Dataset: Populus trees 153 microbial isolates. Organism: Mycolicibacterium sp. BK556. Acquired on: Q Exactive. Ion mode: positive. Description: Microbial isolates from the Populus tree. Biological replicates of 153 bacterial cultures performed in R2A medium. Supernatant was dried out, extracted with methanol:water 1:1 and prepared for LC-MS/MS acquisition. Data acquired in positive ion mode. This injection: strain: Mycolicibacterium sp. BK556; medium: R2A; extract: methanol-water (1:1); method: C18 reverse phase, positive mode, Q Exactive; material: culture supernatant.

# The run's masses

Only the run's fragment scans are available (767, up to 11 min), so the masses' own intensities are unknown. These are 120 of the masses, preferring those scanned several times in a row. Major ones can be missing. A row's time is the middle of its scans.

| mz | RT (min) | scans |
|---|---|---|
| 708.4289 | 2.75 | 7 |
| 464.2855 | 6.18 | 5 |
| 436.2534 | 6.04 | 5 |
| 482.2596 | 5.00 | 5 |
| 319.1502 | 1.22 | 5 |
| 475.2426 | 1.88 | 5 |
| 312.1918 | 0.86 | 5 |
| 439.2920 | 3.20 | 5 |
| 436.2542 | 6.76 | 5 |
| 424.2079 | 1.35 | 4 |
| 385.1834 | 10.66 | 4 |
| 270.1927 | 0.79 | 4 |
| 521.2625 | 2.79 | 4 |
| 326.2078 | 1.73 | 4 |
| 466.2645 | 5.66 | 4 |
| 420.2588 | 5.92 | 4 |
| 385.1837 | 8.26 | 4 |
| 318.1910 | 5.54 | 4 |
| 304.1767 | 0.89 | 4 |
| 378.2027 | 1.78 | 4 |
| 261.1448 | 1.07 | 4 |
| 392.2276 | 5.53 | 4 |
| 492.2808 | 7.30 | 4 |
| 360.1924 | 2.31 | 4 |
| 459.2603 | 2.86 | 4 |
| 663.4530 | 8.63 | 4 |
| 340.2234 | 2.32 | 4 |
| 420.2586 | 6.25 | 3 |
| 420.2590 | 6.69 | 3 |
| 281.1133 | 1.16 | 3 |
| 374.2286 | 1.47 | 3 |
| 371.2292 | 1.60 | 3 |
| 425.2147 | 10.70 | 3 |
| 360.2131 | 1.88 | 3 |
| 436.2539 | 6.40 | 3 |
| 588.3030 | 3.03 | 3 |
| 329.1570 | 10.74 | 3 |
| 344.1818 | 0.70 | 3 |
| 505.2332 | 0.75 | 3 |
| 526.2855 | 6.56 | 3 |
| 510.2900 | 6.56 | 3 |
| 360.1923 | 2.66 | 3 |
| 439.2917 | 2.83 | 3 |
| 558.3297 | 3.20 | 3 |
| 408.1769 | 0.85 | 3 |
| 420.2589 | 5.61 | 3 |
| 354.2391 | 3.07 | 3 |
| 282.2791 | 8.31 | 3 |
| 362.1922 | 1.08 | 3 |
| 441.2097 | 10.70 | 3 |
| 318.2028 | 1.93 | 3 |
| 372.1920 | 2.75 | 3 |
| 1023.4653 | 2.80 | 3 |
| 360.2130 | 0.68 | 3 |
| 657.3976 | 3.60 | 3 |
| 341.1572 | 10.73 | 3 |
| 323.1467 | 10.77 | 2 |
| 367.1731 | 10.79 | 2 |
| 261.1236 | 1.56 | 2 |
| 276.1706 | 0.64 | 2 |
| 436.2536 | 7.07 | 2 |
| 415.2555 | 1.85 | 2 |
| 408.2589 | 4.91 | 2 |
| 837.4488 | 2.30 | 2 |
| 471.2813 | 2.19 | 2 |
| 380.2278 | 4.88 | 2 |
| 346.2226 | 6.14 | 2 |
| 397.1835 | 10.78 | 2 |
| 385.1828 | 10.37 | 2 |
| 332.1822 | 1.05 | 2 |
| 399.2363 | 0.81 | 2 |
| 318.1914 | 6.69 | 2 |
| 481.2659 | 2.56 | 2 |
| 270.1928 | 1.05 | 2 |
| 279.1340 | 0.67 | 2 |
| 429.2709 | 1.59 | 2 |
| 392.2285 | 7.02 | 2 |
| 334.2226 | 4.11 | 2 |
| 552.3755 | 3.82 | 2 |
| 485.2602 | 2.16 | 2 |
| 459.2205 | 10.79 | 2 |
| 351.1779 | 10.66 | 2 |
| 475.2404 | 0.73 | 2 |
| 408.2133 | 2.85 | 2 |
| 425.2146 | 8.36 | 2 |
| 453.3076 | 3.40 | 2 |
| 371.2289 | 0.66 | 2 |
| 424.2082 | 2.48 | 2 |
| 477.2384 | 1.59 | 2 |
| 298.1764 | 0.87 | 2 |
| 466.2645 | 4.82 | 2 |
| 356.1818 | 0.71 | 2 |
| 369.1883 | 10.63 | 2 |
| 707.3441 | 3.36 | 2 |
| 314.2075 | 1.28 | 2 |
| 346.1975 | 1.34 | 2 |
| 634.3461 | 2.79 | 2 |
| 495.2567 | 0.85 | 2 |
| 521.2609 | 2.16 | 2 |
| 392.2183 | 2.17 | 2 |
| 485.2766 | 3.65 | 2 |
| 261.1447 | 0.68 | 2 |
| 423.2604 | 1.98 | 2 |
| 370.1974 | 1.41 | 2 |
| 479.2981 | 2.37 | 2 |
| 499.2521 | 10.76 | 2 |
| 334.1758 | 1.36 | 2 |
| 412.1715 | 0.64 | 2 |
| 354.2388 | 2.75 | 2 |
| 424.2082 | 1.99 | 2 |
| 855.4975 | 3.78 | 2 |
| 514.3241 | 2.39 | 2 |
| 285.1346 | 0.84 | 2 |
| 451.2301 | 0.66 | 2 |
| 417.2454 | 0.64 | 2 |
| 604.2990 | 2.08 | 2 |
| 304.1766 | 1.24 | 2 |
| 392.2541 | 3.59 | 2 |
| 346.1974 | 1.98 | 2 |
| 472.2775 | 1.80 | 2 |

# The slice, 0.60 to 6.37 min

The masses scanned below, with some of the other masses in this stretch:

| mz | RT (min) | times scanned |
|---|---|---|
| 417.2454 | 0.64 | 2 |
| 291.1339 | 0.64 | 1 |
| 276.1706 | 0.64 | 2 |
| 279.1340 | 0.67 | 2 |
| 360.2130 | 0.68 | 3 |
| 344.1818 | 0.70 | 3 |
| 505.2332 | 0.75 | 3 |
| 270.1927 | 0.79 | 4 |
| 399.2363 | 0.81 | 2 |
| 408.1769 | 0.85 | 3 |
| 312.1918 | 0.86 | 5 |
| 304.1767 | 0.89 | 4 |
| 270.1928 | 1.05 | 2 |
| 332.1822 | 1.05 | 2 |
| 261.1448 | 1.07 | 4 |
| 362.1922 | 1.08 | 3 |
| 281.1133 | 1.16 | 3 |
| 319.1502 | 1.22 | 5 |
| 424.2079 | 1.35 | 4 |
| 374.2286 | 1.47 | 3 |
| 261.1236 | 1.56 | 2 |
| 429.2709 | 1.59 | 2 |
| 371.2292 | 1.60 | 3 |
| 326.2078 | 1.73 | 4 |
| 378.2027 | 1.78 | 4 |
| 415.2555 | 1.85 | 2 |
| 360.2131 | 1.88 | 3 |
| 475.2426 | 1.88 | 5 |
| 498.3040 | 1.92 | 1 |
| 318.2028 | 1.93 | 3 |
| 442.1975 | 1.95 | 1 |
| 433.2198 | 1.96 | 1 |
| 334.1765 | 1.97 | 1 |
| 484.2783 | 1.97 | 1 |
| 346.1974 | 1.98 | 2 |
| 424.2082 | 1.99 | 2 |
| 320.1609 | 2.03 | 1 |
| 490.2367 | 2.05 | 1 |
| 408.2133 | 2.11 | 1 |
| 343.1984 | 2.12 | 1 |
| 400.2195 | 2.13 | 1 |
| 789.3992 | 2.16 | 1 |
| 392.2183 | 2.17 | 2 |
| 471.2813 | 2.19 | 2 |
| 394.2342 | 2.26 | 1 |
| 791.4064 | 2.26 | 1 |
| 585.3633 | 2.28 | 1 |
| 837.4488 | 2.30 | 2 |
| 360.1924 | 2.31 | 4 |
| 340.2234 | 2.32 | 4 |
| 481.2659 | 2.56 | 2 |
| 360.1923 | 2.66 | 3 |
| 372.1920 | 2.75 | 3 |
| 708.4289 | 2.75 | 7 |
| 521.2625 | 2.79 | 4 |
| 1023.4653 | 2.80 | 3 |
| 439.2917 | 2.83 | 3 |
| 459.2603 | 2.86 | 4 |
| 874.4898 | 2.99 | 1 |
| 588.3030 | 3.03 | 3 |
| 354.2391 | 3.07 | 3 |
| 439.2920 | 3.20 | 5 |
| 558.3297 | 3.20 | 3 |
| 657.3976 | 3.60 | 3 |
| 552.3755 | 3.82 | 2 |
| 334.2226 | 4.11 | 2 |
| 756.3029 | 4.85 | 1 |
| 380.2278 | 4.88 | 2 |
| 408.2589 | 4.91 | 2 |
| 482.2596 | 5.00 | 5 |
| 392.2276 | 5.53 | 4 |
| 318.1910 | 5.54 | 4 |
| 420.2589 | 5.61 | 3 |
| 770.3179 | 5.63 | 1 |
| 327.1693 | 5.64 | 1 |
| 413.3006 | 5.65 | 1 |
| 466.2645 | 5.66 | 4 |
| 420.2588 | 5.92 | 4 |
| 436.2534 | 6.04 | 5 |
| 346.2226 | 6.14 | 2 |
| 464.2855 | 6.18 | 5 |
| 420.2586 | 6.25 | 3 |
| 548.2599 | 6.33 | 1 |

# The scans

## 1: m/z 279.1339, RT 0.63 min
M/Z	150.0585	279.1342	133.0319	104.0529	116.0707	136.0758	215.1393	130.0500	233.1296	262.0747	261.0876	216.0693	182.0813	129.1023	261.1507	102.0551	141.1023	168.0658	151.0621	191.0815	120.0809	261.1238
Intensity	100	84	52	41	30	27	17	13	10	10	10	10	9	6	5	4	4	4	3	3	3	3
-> Tentative composition C14H19N2O4+. Much of the strong signal is not assigned to this ion.

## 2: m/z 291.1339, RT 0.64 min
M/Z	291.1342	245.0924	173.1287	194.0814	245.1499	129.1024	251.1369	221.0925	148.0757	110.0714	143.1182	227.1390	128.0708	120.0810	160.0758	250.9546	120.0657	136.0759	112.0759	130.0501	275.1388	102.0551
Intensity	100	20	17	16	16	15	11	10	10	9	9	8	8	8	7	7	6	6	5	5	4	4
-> Ion C15H19N2O4+, likely [M+H]+ of C15H18N2O4; structure open. A better scan would help confirm this.
Annotated peaks: 291.1342: precursor; 245.0924: C13H13N2O3+; 221.0925: C11H13N2O3+; 194.0814: C10H12NO3+; 160.0758: C10H10NO+; 148.0757: C9H10NO+; 143.1182: C7H15N2O+; 136.0759: C8H10NO+; 130.0501: C5H8NO3+; 129.1024: C6H13N2O+; 128.0708: C6H10NO2+; 120.0810: C8H10N+; 120.0657: C4H10NO3+; 112.0759: C6H10NO+; 102.0551: C4H8NO2+
Chance of each structure for C15H18N2O4 [M+H]+: 0.31 2-(butanoylamino)-3-(5-hydroxy-1H-indol-3-yl)propanoic acid, CCCC(=O)NC(Cc1c[nH]c2ccc(O)cc12)C(=O)O; 0.69 not listed

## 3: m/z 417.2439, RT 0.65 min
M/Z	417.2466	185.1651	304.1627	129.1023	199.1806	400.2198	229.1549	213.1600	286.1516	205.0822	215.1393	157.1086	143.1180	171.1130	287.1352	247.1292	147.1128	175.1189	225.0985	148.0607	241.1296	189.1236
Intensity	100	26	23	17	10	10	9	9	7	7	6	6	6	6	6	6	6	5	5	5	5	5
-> Ion C17H33N6O6+, likely [M+H]+ of C17H32N6O6; structure open. A better scan would help confirm this.
Annotated peaks: 417.2466: precursor; 400.2198: C17H30N5O6+; 304.1627: C11H22N5O5+; 287.1352: C11H19N4O5+; 286.1516: C11H20N5O4+; 247.1292: C10H19N2O5+; 241.1296: C10H17N4O3+; 229.1549: C11H21N2O3+; 225.0985: C9H13N4O3+; 215.1393: C10H19N2O3+; 213.1600: C11H21N2O2+; 205.0822: C7H13N2O5+; 199.1806: C11H23N2O+; 189.1236: C8H17N2O3+; 185.1651: C10H21N2O+; 175.1189: C6H15N4O2+; 171.1130: C8H15N2O2+; 157.1086: C6H13N4O+; 148.0607: C5H10NO4+; 147.1128: C6H15N2O2+; 143.1180: C7H15N2O+; 129.1023: C6H13N2O+

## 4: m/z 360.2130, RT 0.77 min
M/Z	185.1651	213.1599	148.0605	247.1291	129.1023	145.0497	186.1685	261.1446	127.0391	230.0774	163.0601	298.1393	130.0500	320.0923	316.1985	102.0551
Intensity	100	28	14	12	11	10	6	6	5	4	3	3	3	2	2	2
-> Ion C16H30N3O6+, likely [M+H]+ of C16H29N3O6; structure open. Likely class: Polypeptides.
Annotated peaks: 261.1446: C11H21N2O5+; 247.1291: C10H19N2O5+; 230.0774: C8H12N3O5+; 213.1599: C11H21N2O2+; 185.1651: C10H21N2O+; 148.0605: C5H10NO4+; 145.0497: C6H9O4+; 129.1023: C6H13N2O+; 127.0391: C6H7O3+
Chance of each structure for C16H29N3O6 [M+H]+: 0.07 Leu-Val-Glu, CC(C)CC(N)C(=O)NC(C(=O)NC(CCC(=O)O)C(=O)O)C(C)C; 0.05 Ile-Val-Glu, CCC(C)C(N)C(=O)NC(C(=O)NC(CCC(=O)O)C(=O)O)C(C)C; 0.88 not listed

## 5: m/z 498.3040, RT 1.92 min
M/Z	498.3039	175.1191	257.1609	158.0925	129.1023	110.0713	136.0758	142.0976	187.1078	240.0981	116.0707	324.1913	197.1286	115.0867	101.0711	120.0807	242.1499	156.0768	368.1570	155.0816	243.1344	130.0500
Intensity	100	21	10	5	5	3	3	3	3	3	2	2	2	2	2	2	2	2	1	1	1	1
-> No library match. Formula: undetermined. Small ions: 158.0925 C6H12N3O2+, 156.0768 C6H10N3O2+, 155.0816 C7H11N2O2+, 142.0976 C6H12N3O+, 136.0758 C8H10NO+, 130.0500 C5H8NO3+, 129.1023 C6H13N2O+, 120.0807 C8H10N+, 116.0707 C5H10NO2+, 115.0867 C5H11N2O+, 110.0713 C5H8N3+, 101.0711 C4H9N2O+. Commonly read as 110.0713 (histidine immonium), though other structures fit.

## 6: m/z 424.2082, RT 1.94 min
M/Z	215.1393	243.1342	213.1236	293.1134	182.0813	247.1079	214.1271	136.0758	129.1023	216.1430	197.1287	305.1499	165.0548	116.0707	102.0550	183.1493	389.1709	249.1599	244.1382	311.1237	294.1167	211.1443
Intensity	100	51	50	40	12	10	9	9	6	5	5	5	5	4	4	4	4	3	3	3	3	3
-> [M+H]+ of C20H29N3O7; a weak lead is Ile-Tyr-Glu, CCC(C)C(N)C(=O)NC(Cc1ccc(O)cc1)C(=O)NC(CCC(=O)O)C(=O)O or something close to it.
Annotated peaks: 305.1499: C16H21N2O4+; 293.1134: C14H17N2O5+; 247.1079: C13H15N2O3+; 243.1342: C11H19N2O4+; 215.1393: C10H19N2O3+; 213.1236: C10H17N2O3+; 197.1287: C10H17N2O2+; 182.0813: C9H12NO3+; 165.0548: C9H9O3+; 136.0758: C8H10NO+; 129.1023: C6H13N2O+

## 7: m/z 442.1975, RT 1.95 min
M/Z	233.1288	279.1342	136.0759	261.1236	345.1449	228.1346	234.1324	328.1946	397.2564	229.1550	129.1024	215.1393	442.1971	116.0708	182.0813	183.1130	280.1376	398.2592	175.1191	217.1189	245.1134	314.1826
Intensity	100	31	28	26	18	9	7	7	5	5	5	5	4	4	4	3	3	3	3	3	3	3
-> [M+H]+ of C23H27N3O6; a weak lead is Pro-Tyr-Tyr, O=C(O)C(Cc1ccc(O)cc1)NC(=O)C(Cc1ccc(O)cc1)NC(=O)C1CCCN1 or something close to it. Likely class: Polypeptides.
Annotated peaks: 442.1971: precursor; 345.1449: C18H21N2O5+; 279.1342: C14H19N2O4+; 261.1236: C14H17N2O3+; 233.1288: C13H17N2O2+; 229.1550: C11H21N2O3+; 228.1346: C10H18N3O3+; 215.1393: C10H19N2O3+; 136.0759: C8H10NO+; 129.1024: C6H13N2O+
Chance of each structure for C23H27N3O6 [M+H]+: 0.38 Pro-Tyr-Tyr, O=C(O)C(Cc1ccc(O)cc1)NC(=O)C(Cc1ccc(O)cc1)NC(=O)C1CCCN1; 0.62 not listed

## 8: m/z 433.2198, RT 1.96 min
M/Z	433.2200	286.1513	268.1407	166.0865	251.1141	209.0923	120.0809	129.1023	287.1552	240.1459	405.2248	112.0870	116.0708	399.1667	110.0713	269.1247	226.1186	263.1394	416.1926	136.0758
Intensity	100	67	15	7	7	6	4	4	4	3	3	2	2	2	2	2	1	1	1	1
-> Ion C20H29N6O5+, likely [M+H]+ of C20H28N6O5; structure open. Likely class: Polypeptides.
Annotated peaks: 433.2200: precursor; 286.1513: C11H20N5O4+; 268.1407: C11H18N5O3+; 251.1141: C11H15N4O3+; 240.1459: C10H18N5O2+; 209.0923: C10H13N2O3+; 166.0865: C9H12NO2+; 129.1023: C6H13N2O+; 120.0809: C8H10N+

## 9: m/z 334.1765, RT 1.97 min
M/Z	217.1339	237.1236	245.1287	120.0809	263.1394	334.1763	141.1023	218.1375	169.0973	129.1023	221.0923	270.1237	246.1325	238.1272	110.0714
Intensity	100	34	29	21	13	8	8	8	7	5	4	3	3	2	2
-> [M+H]+ of C17H23N3O4; a weak lead is Pro-Phe-Ala, CC(NC(=O)C(Cc1ccccc1)NC(=O)C1CCCN1)C(=O)O or something close to it. Likely class: Polypeptides.
Annotated peaks: 334.1763: precursor; 263.1394: C14H19N2O3+; 245.1287: C14H17N2O2+; 237.1236: C12H17N2O3+; 221.0923: C11H13N2O3+; 217.1339: C13H17N2O+; 169.0973: C8H13N2O2+; 141.1023: C7H13N2O+; 129.1023: C6H13N2O+; 120.0809: C8H10N+
Chance of each structure for C17H23N3O4 [M+H]+: 0.42 Pro-Phe-Ala, CC(NC(=O)C(Cc1ccccc1)NC(=O)C1CCCN1)C(=O)O; 0.58 not listed

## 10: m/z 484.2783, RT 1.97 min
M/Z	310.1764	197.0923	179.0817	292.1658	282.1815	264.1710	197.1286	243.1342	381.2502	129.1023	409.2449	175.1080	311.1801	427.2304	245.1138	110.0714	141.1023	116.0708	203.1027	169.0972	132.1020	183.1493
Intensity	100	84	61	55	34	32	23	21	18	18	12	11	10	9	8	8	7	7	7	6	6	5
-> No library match. Formula: undetermined. Small ions: 169.0972 C8H13N2O2+, 141.1023 C7H13N2O+, 132.1020 C6H14NO2+, 129.1023 C6H13N2O+, 116.0708 C5H10NO2+, 110.0714 C5H8N3+.

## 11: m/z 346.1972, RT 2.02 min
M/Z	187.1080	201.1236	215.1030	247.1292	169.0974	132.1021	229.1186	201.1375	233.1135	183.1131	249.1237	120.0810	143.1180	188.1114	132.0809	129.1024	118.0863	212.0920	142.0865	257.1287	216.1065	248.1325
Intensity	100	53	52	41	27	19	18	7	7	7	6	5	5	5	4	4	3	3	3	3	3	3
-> [M+H]+ of C15H27N3O6; a weak lead is Ile-Asp-Val, CCC(C)C(N)C(=O)NC(CC(=O)O)C(=O)NC(C(=O)O)C(C)C or something close to it. Likely class: Polypeptides.
Annotated peaks: 249.1237: C13H17N2O3+; 247.1292: C10H19N2O5+; 233.1135: C9H17N2O5+; 229.1186: C10H17N2O4+; 215.1030: C9H15N2O4+; 201.1236: C9H17N2O3+; 187.1080: C8H15N2O3+; 183.1131: C9H15N2O2+; 169.0974: C8H13N2O2+; 143.1180: C7H15N2O+; 132.1021: C6H14NO2+; 132.0809: C9H10N+; 120.0810: C8H10N+

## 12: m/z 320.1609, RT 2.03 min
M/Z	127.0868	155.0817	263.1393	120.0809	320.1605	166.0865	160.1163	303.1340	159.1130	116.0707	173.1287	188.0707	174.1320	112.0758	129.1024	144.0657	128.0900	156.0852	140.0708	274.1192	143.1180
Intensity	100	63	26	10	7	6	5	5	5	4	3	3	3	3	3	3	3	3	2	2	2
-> Likely Gly-Pro-Phe, NCC(=O)N1CCCC1C(=O)NC(Cc1ccccc1)C(=O)O or a close isomer (C16H21N3O4, [M+H]+). Likely class: Polypeptides.
Annotated peaks: 320.1605: precursor; 303.1340: C16H19N2O4+; 263.1393: C14H19N2O3+; 166.0865: C9H12NO2+; 159.1130: C7H15N2O2+; 155.0817: C7H11N2O2+; 127.0868: C6H11N2O+; 120.0809: C8H10N+; 116.0707: C5H10NO2+

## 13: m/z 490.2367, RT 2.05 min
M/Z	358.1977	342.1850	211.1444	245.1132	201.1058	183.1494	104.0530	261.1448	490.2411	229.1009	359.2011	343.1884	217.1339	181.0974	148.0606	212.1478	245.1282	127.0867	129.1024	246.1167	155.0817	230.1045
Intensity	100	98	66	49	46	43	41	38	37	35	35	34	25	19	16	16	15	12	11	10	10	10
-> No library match. Formula candidates: C25H36N3O5S+, score 0.31. Small ions: 155.0817 C7H11N2O2+, 148.0606 C5H10NO4+, 129.1024 C6H13N2O+, 127.0867 C6H11N2O+.

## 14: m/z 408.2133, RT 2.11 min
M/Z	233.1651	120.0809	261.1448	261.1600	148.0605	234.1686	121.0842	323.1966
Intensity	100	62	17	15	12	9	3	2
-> [M+H]+ of C20H29N3O6; a weak lead is Phe-Leu-Glu, CC(C)CC(NC(=O)C(N)Cc1ccccc1)C(=O)NC(CCC(=O)O)C(=O)O or something close to it. Likely class: Polypeptides.
Annotated peaks: 261.1600: C15H21N2O2+; 261.1448: C11H21N2O5+; 233.1651: C14H21N2O+; 148.0605: C5H10NO4+; 120.0809: C8H10N+
Chance of each structure for C20H29N3O6 [M+H]+: 0.27 Phe-Leu-Glu, CC(C)CC(NC(=O)C(N)Cc1ccccc1)C(=O)NC(CCC(=O)O)C(=O)O; 0.11 Phe-Ile-Glu, CCC(C)C(NC(=O)C(N)Cc1ccccc1)C(=O)NC(CCC(=O)O)C(=O)O; 0.03 Ile-Phe-Glu, CCC(C)C(N)C(=O)NC(Cc1ccccc1)C(=O)NC(CCC(=O)O)C(=O)O; 0.59 not listed

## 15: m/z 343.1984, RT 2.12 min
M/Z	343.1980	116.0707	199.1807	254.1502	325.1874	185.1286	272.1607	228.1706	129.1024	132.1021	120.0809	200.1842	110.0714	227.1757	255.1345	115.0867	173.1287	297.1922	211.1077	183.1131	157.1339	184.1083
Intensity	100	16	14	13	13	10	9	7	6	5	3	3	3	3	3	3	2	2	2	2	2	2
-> Tentative composition C15H27N4O5+.
Annotated peaks: 343.1980: precursor; 325.1874: C15H25N4O4+; 297.1922: C14H25N4O3+; 272.1607: C12H22N3O4+; 255.1345: C12H19N2O4+; 254.1502: C12H20N3O3+; 228.1706: C11H22N3O2+; 227.1757: C12H23N2O2+; 211.1077: C10H15N2O3+; 199.1807: C11H23N2O+; 185.1286: C9H17N2O2+; 184.1083: C8H14N3O2+; 183.1131: C9H15N2O2+; 173.1287: C8H17N2O2+; 157.1339: C8H17N2O+; 132.1021: C6H14NO2+; 129.1024: C6H13N2O+; 120.0809: C8H10N+; 116.0707: C5H10NO2+; 115.0867: C5H11N2O+; 110.0714: C5H8N3+

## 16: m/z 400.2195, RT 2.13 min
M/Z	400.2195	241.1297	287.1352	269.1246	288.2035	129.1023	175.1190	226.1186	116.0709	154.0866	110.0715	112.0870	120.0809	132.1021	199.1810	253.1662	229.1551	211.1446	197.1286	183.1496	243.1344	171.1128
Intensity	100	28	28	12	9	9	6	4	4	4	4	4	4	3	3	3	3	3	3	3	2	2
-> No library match. Formula candidates: C17H30N5O6+, score 0.85. The first would be C17H29N5O6 as [M+H]+. If C17H30N5O6+: fragment formulas: 288.2035 C12H26N5O3+, 287.1352 C11H19N4O5+, 269.1246 C11H17N4O4+, 253.1662 C12H21N4O2+, 241.1297 C10H17N4O3+, 229.1551 C11H21N2O3+, 226.1186 C10H16N3O3+, 211.1446 C11H19N2O2+, 199.1810 C11H23N2O+, 197.1286 C10H17N2O2+, 183.1496 C10H19N2O+, 175.1190 C6H15N4O2+, 171.1128 C8H15N2O2+, 154.0866 C8H12NO2+, 132.1021 C6H14NO2+, 129.1023 C6H13N2O+, 120.0809 C8H10N+, 116.0709 C5H10NO2+, 112.0870 C5H10N3+, 110.0715 C5H8N3+.

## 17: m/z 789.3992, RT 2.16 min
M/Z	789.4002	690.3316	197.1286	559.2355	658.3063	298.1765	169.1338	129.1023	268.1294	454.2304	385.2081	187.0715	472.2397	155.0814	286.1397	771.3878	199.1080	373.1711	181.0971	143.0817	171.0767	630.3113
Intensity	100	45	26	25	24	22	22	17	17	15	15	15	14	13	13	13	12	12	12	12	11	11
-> Tentative composition C33H57N8O14+.
Annotated peaks: 789.4002: precursor; 771.3878: C33H55N8O13+; 690.3316: C28H48N7O13+; 559.2355: C22H35N6O11+; 298.1765: C14H24N3O4+; 286.1397: C12H20N3O5+; 268.1294: C12H18N3O4+; 199.1080: C9H15N2O3+; 197.1286: C10H17N2O2+; 187.0715: C7H11N2O4+; 181.0971: C9H13N2O2+; 171.0767: C7H11N2O3+; 169.1338: C9H17N2O+; 155.0814: C7H11N2O2+; 143.0817: C6H11N2O2+; 129.1023: C6H13N2O+

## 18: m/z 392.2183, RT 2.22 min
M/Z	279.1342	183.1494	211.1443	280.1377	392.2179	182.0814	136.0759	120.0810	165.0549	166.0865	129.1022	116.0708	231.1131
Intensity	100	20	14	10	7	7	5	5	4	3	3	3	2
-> [M+H]+ of C20H29N3O5; a weak lead is Ile-Pro-Tyr, CCC(C)C(N)C(=O)N1CCCC1C(=O)NC(Cc1ccc(O)cc1)C(=O)O or something close to it.
Annotated peaks: 392.2179: precursor; 279.1342: C14H19N2O4+; 211.1443: C11H19N2O2+; 183.1494: C10H19N2O+; 182.0814: C9H12NO3+; 136.0759: C8H10NO+; 120.0810: C8H10N+

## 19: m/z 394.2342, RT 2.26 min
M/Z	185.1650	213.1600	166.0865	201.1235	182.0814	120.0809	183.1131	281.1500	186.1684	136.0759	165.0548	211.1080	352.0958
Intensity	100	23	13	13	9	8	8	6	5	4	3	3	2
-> [M+H]+ of C20H31N3O5; a weak lead is Val-Leu-Tyr, CC(C)CC(NC(=O)C(N)C(C)C)C(=O)NC(Cc1ccc(O)cc1)C(=O)O or something close to it. Likely class: Polypeptides.
Annotated peaks: 281.1500: C14H21N2O4+; 213.1600: C11H21N2O2+; 201.1235: C9H17N2O3+; 185.1650: C10H21N2O+; 183.1131: C9H15N2O2+; 182.0814: C9H12NO3+; 166.0865: C9H12NO2+; 120.0809: C8H10N+

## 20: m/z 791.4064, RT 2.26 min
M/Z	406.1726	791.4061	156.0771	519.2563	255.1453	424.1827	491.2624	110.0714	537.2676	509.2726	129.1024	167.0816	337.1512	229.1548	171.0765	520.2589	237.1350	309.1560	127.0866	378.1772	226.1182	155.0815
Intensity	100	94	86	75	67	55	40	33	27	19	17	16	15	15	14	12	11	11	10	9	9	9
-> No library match. Formula: undetermined. Small ions: 171.0765 C7H11N2O3+, 167.0816 C8H11N2O2+, 156.0771 C6H10N3O2+, 155.0815 C7H11N2O2+, 129.1024 C6H13N2O+, 127.0866 C6H11N2O+, 110.0714 C5H8N3+. Commonly read as 110.0714 (histidine immonium), though other structures fit.

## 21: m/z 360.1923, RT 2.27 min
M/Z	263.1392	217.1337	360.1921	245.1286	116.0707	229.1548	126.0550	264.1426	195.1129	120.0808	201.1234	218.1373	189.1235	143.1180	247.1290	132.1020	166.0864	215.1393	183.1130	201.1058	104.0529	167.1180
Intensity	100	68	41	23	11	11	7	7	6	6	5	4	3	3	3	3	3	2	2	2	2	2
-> [M+H]+ of C19H25N3O4; a weak lead is Pro-Pro-Phe, O=C(O)C(Cc1ccccc1)NC(=O)C1CCCN1C(=O)C1CCCN1 or something close to it. Likely class: Polypeptides.
Annotated peaks: 360.1921: precursor; 263.1392: C14H19N2O3+; 245.1286: C14H17N2O2+; 229.1548: C11H21N2O3+; 217.1337: C13H17N2O+; 201.1234: C9H17N2O3+; 195.1129: C10H15N2O2+; 126.0550: C6H8NO2+; 120.0808: C8H10N+; 116.0707: C5H10NO2+

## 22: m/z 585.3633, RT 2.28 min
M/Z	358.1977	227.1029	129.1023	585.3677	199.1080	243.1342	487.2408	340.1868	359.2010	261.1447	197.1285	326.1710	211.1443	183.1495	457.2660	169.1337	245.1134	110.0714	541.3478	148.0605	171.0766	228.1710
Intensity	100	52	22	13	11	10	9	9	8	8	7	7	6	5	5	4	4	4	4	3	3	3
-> Tentative composition C27H49N6O8+.
Annotated peaks: 585.3677: precursor; 457.2660: C21H37N4O7+; 358.1977: C16H28N3O6+; 340.1868: C16H26N3O5+; 326.1710: C15H24N3O5+; 261.1447: C11H21N2O5+; 243.1342: C11H19N2O4+; 227.1029: C10H15N2O4+; 211.1443: C11H19N2O2+; 199.1080: C9H15N2O3+; 197.1285: C10H17N2O2+; 183.1495: C10H19N2O+; 169.1337: C9H17N2O+; 129.1023: C6H13N2O+

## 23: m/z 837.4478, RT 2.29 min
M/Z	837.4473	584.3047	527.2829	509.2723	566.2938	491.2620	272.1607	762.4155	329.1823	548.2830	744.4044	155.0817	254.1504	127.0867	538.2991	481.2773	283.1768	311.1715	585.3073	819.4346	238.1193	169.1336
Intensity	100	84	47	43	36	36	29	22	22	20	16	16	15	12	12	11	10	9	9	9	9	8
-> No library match. Formula: undetermined. Mass differences fit C2H5NO2 to 762.4155. Small ions: 169.1336 C9H17N2O+, 155.0817 C7H11N2O2+, 127.0867 C6H11N2O+.

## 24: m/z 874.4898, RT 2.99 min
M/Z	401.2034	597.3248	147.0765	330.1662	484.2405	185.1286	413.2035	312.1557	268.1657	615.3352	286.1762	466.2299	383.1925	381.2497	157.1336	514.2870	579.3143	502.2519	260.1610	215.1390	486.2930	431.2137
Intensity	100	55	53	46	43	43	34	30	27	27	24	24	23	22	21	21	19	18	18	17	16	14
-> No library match. Formula: undetermined. Small ions: 157.1336 C8H17N2O+, 147.0765 C5H11N2O3+.

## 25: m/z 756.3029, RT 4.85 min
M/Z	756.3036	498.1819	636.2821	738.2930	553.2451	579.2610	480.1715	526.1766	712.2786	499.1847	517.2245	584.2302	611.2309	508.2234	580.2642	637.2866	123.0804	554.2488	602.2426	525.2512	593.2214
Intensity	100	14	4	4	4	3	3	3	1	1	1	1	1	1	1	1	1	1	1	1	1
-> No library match. Formula candidates: C30H50N3O19+, score 0.17. Mass differences fit H2O to 738.2930.

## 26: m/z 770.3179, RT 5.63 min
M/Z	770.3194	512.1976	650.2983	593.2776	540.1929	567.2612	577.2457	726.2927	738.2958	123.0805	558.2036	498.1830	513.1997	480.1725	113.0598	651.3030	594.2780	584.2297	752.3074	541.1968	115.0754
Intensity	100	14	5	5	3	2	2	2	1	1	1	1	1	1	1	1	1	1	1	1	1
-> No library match. Formula: undetermined. Small ions: 123.0805 C8H11O+, 113.0598 C6H9O2+.

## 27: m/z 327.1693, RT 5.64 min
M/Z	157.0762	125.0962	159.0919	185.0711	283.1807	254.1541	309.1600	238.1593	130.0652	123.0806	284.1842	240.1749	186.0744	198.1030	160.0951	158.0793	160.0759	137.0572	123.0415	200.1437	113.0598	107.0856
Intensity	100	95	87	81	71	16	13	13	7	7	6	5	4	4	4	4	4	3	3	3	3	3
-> Ion C19H23N2O3+, likely [M+H]+ of C19H22N2O3; structure open.
Annotated peaks: 309.1600: C19H21N2O2+; 283.1807: C18H23N2O+; 254.1541: C17H20NO+; 240.1749: C17H22N+; 238.1593: C17H20N+; 185.0711: C11H9N2O+; 159.0919: C10H11N2+; 157.0762: C10H9N2+; 130.0652: C9H8N+; 125.0962: C8H13O+; 123.0806: C8H11O+

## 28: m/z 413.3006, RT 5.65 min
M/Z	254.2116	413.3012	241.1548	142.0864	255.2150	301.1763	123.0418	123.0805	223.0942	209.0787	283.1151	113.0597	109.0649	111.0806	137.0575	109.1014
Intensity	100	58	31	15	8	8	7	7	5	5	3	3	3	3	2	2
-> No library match. Formula candidates: C22H41N2O5+, score 0.55. The first would be C22H40N2O5 as [M+H]+. If C22H41N2O5+: peaks explained: 301.1763 C14H25N2O5+, 254.2116 C15H28NO2+, 241.1548 C12H21N2O3+, 142.0864 C7H12NO2+, 123.0805 C8H11O+.

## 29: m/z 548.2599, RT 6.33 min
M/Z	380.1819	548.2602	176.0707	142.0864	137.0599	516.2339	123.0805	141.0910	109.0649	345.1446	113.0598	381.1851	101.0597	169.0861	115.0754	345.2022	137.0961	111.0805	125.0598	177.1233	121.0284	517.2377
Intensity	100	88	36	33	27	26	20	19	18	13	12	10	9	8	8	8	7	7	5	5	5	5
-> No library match. Formula candidates: C27H38N3O9+, score 0.50. The first would be C27H37N3O9 as [M+H]+. If C27H38N3O9+: fragment formulas: 516.2339 C26H34N3O8+, 380.1819 C18H26N3O6+, 345.2022 C16H29N2O6+, 345.1446 C18H21N2O5+, 177.1233 C7H17N2O3+, 176.0707 C10H10NO2+, 169.0861 C9H13O3+, 142.0864 C7H12NO2+, 141.0910 C8H13O2+, 137.0961 C9H13O+, 137.0599 C8H9O2+, 125.0598 C7H9O2+, 123.0805 C8H11O+, 121.0284 C7H5O2+, 115.0754 C6H11O2+, 113.0598 C6H9O2+, 111.0805 C7H11O+, 109.0649 C7H9O+, 101.0597 C5H9O2+. Mass differences fit CH4O to 516.2339.

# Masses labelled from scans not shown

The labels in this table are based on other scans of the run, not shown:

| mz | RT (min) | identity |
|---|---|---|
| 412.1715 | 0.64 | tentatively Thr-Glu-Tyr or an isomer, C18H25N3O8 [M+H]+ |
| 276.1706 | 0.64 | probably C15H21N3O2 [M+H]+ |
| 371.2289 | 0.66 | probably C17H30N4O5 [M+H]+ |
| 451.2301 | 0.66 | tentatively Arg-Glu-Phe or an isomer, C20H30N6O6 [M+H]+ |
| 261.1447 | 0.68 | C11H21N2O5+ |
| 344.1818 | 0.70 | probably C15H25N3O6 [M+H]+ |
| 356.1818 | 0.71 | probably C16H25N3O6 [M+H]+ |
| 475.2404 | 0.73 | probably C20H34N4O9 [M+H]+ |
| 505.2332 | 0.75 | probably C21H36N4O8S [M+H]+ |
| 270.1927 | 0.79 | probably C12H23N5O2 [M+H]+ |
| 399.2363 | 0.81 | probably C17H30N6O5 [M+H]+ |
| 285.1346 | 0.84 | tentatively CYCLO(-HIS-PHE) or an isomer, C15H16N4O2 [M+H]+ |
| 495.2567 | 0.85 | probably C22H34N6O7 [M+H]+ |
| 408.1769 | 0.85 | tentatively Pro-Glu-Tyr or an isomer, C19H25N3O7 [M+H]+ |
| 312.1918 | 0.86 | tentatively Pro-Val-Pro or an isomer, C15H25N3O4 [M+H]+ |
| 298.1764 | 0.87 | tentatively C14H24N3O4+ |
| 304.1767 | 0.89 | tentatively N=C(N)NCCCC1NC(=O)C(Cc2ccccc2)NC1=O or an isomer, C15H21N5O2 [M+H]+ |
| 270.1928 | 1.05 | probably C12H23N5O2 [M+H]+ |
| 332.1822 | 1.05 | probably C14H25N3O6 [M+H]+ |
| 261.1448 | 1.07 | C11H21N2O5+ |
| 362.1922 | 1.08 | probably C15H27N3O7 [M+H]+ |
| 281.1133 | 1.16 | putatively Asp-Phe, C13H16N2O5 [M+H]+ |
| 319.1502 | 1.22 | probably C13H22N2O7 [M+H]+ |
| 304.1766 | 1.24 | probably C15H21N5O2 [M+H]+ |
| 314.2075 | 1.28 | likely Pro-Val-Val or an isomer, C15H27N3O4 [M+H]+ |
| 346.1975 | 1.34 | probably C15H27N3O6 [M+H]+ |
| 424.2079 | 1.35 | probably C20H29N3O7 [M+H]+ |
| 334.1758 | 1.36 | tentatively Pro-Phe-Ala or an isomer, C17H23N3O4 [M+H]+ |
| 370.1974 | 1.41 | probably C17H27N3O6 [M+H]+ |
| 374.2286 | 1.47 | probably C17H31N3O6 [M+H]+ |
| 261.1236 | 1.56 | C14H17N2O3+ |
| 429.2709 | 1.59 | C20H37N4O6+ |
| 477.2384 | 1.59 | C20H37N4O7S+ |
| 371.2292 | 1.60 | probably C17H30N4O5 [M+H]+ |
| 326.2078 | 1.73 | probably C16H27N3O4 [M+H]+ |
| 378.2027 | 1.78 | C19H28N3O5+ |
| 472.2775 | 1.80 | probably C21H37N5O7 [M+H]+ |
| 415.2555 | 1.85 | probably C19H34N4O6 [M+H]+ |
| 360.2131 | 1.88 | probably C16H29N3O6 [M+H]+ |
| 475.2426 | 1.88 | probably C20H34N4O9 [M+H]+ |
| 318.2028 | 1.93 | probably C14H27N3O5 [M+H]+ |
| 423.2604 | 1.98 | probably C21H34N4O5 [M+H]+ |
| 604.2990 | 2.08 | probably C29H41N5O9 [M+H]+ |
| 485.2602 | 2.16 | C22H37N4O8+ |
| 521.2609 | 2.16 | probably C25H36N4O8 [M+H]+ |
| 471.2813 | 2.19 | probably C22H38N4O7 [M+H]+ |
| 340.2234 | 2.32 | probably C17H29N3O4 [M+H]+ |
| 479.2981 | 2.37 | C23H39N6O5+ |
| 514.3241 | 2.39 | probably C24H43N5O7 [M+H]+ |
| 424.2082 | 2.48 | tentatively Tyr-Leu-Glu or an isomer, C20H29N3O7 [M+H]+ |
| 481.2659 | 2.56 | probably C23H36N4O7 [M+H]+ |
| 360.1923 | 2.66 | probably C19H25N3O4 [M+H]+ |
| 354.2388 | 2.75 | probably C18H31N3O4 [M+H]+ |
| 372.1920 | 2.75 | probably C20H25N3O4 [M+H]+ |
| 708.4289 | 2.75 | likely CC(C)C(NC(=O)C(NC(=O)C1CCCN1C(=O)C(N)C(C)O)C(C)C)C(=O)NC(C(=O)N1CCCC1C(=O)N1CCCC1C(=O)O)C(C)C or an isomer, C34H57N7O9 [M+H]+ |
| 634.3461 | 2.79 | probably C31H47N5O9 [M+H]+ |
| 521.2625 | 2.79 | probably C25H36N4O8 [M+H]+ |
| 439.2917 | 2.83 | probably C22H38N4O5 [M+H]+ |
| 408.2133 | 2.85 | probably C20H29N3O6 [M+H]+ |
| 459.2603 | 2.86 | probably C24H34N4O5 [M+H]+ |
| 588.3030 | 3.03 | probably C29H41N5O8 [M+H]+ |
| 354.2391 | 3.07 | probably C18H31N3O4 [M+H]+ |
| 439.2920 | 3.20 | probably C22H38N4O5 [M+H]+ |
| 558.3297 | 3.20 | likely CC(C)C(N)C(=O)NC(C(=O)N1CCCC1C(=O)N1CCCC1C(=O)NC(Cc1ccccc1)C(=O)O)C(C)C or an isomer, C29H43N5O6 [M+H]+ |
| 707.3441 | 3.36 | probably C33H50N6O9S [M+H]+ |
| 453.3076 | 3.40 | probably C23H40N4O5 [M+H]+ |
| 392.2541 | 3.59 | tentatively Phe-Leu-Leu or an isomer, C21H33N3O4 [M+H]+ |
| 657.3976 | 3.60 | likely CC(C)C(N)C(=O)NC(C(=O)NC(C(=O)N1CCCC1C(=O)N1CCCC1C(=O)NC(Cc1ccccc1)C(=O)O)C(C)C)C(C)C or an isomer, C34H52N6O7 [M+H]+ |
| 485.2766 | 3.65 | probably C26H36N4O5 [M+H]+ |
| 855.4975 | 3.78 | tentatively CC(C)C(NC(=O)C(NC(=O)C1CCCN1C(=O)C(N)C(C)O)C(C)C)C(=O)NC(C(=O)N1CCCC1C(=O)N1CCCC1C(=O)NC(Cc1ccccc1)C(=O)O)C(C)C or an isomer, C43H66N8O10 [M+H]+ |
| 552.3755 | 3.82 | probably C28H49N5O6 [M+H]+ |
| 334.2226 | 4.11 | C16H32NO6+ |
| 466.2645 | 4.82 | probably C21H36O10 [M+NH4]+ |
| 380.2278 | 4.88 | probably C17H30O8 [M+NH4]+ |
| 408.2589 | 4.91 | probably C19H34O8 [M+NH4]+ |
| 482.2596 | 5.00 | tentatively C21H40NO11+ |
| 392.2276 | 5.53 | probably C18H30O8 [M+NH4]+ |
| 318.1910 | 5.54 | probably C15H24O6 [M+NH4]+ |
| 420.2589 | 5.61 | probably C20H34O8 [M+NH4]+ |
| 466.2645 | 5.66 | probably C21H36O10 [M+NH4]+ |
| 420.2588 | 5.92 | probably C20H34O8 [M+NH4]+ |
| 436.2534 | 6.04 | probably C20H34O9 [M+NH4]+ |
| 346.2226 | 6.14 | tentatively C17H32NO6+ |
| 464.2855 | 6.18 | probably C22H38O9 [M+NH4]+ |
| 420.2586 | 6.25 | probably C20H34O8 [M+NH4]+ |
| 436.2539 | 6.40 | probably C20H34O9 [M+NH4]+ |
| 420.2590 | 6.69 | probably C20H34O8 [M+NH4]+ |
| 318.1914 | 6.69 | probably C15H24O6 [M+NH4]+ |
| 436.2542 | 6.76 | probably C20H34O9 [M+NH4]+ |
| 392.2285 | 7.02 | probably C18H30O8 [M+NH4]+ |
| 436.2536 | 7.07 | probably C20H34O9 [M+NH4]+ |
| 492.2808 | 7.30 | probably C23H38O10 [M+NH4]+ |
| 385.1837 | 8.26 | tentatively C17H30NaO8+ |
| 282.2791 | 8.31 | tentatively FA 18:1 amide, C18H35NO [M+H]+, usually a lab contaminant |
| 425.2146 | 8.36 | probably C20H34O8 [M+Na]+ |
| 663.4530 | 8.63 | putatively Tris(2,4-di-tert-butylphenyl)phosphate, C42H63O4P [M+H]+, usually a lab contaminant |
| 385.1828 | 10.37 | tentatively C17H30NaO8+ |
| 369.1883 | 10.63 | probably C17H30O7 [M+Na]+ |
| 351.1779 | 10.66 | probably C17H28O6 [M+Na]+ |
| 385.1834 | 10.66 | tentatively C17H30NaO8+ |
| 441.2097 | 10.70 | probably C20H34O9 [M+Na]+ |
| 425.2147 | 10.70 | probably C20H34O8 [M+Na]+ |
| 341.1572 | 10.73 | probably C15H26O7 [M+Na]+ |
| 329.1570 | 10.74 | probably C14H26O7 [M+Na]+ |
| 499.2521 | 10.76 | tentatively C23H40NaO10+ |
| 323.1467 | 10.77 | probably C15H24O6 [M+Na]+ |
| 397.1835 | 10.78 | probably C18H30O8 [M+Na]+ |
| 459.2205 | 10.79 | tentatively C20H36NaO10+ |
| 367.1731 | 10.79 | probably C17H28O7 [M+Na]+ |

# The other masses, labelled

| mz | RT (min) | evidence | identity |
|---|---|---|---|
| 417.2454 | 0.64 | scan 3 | probably C17H32N6O6 [M+H]+ |
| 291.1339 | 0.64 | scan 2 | probably C15H18N2O4 [M+H]+ |
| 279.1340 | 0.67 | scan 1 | tentatively C14H19N2O4+ (the spectrum may be mixed) |
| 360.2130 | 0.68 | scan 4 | probably C16H29N3O6 [M+H]+ |
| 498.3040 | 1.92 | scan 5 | unknown |
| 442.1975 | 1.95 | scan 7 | tentatively Pro-Tyr-Tyr or an isomer, C23H27N3O6 [M+H]+ |
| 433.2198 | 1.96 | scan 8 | probably C20H28N6O5 [M+H]+ |
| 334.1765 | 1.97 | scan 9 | tentatively Pro-Phe-Ala or an isomer, C17H23N3O4 [M+H]+ |
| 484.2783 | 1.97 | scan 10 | unknown |
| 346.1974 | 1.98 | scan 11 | tentatively Ile-Asp-Val or an isomer, C15H27N3O6 [M+H]+ |
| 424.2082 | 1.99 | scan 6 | tentatively Ile-Tyr-Glu or an isomer, C20H29N3O7 [M+H]+ |
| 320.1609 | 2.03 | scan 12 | likely Gly-Pro-Phe or an isomer, C16H21N3O4 [M+H]+ |
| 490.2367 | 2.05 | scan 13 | unknown |
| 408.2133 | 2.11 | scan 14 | tentatively Phe-Leu-Glu or an isomer, C20H29N3O6 [M+H]+ |
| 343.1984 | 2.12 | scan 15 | tentatively C15H27N4O5+ |
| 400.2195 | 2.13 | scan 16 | unknown |
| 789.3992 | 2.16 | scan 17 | tentatively C33H57N8O14+ |
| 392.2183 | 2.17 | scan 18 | tentatively Ile-Pro-Tyr or an isomer, C20H29N3O5 [M+H]+ |
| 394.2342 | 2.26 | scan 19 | tentatively Val-Leu-Tyr or an isomer, C20H31N3O5 [M+H]+ |
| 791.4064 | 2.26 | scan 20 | unknown |
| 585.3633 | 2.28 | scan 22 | tentatively C27H49N6O8+ |
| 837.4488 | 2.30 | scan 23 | unknown |
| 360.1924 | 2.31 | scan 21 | tentatively Pro-Pro-Phe or an isomer, C19H25N3O4 [M+H]+ |
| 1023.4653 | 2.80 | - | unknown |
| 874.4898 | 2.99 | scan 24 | unknown |
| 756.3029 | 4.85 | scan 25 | unknown |
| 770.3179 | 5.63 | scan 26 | unknown |
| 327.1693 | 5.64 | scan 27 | probably C19H22N2O3 [M+H]+ |
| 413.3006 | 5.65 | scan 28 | unknown |
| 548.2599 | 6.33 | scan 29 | unknown |
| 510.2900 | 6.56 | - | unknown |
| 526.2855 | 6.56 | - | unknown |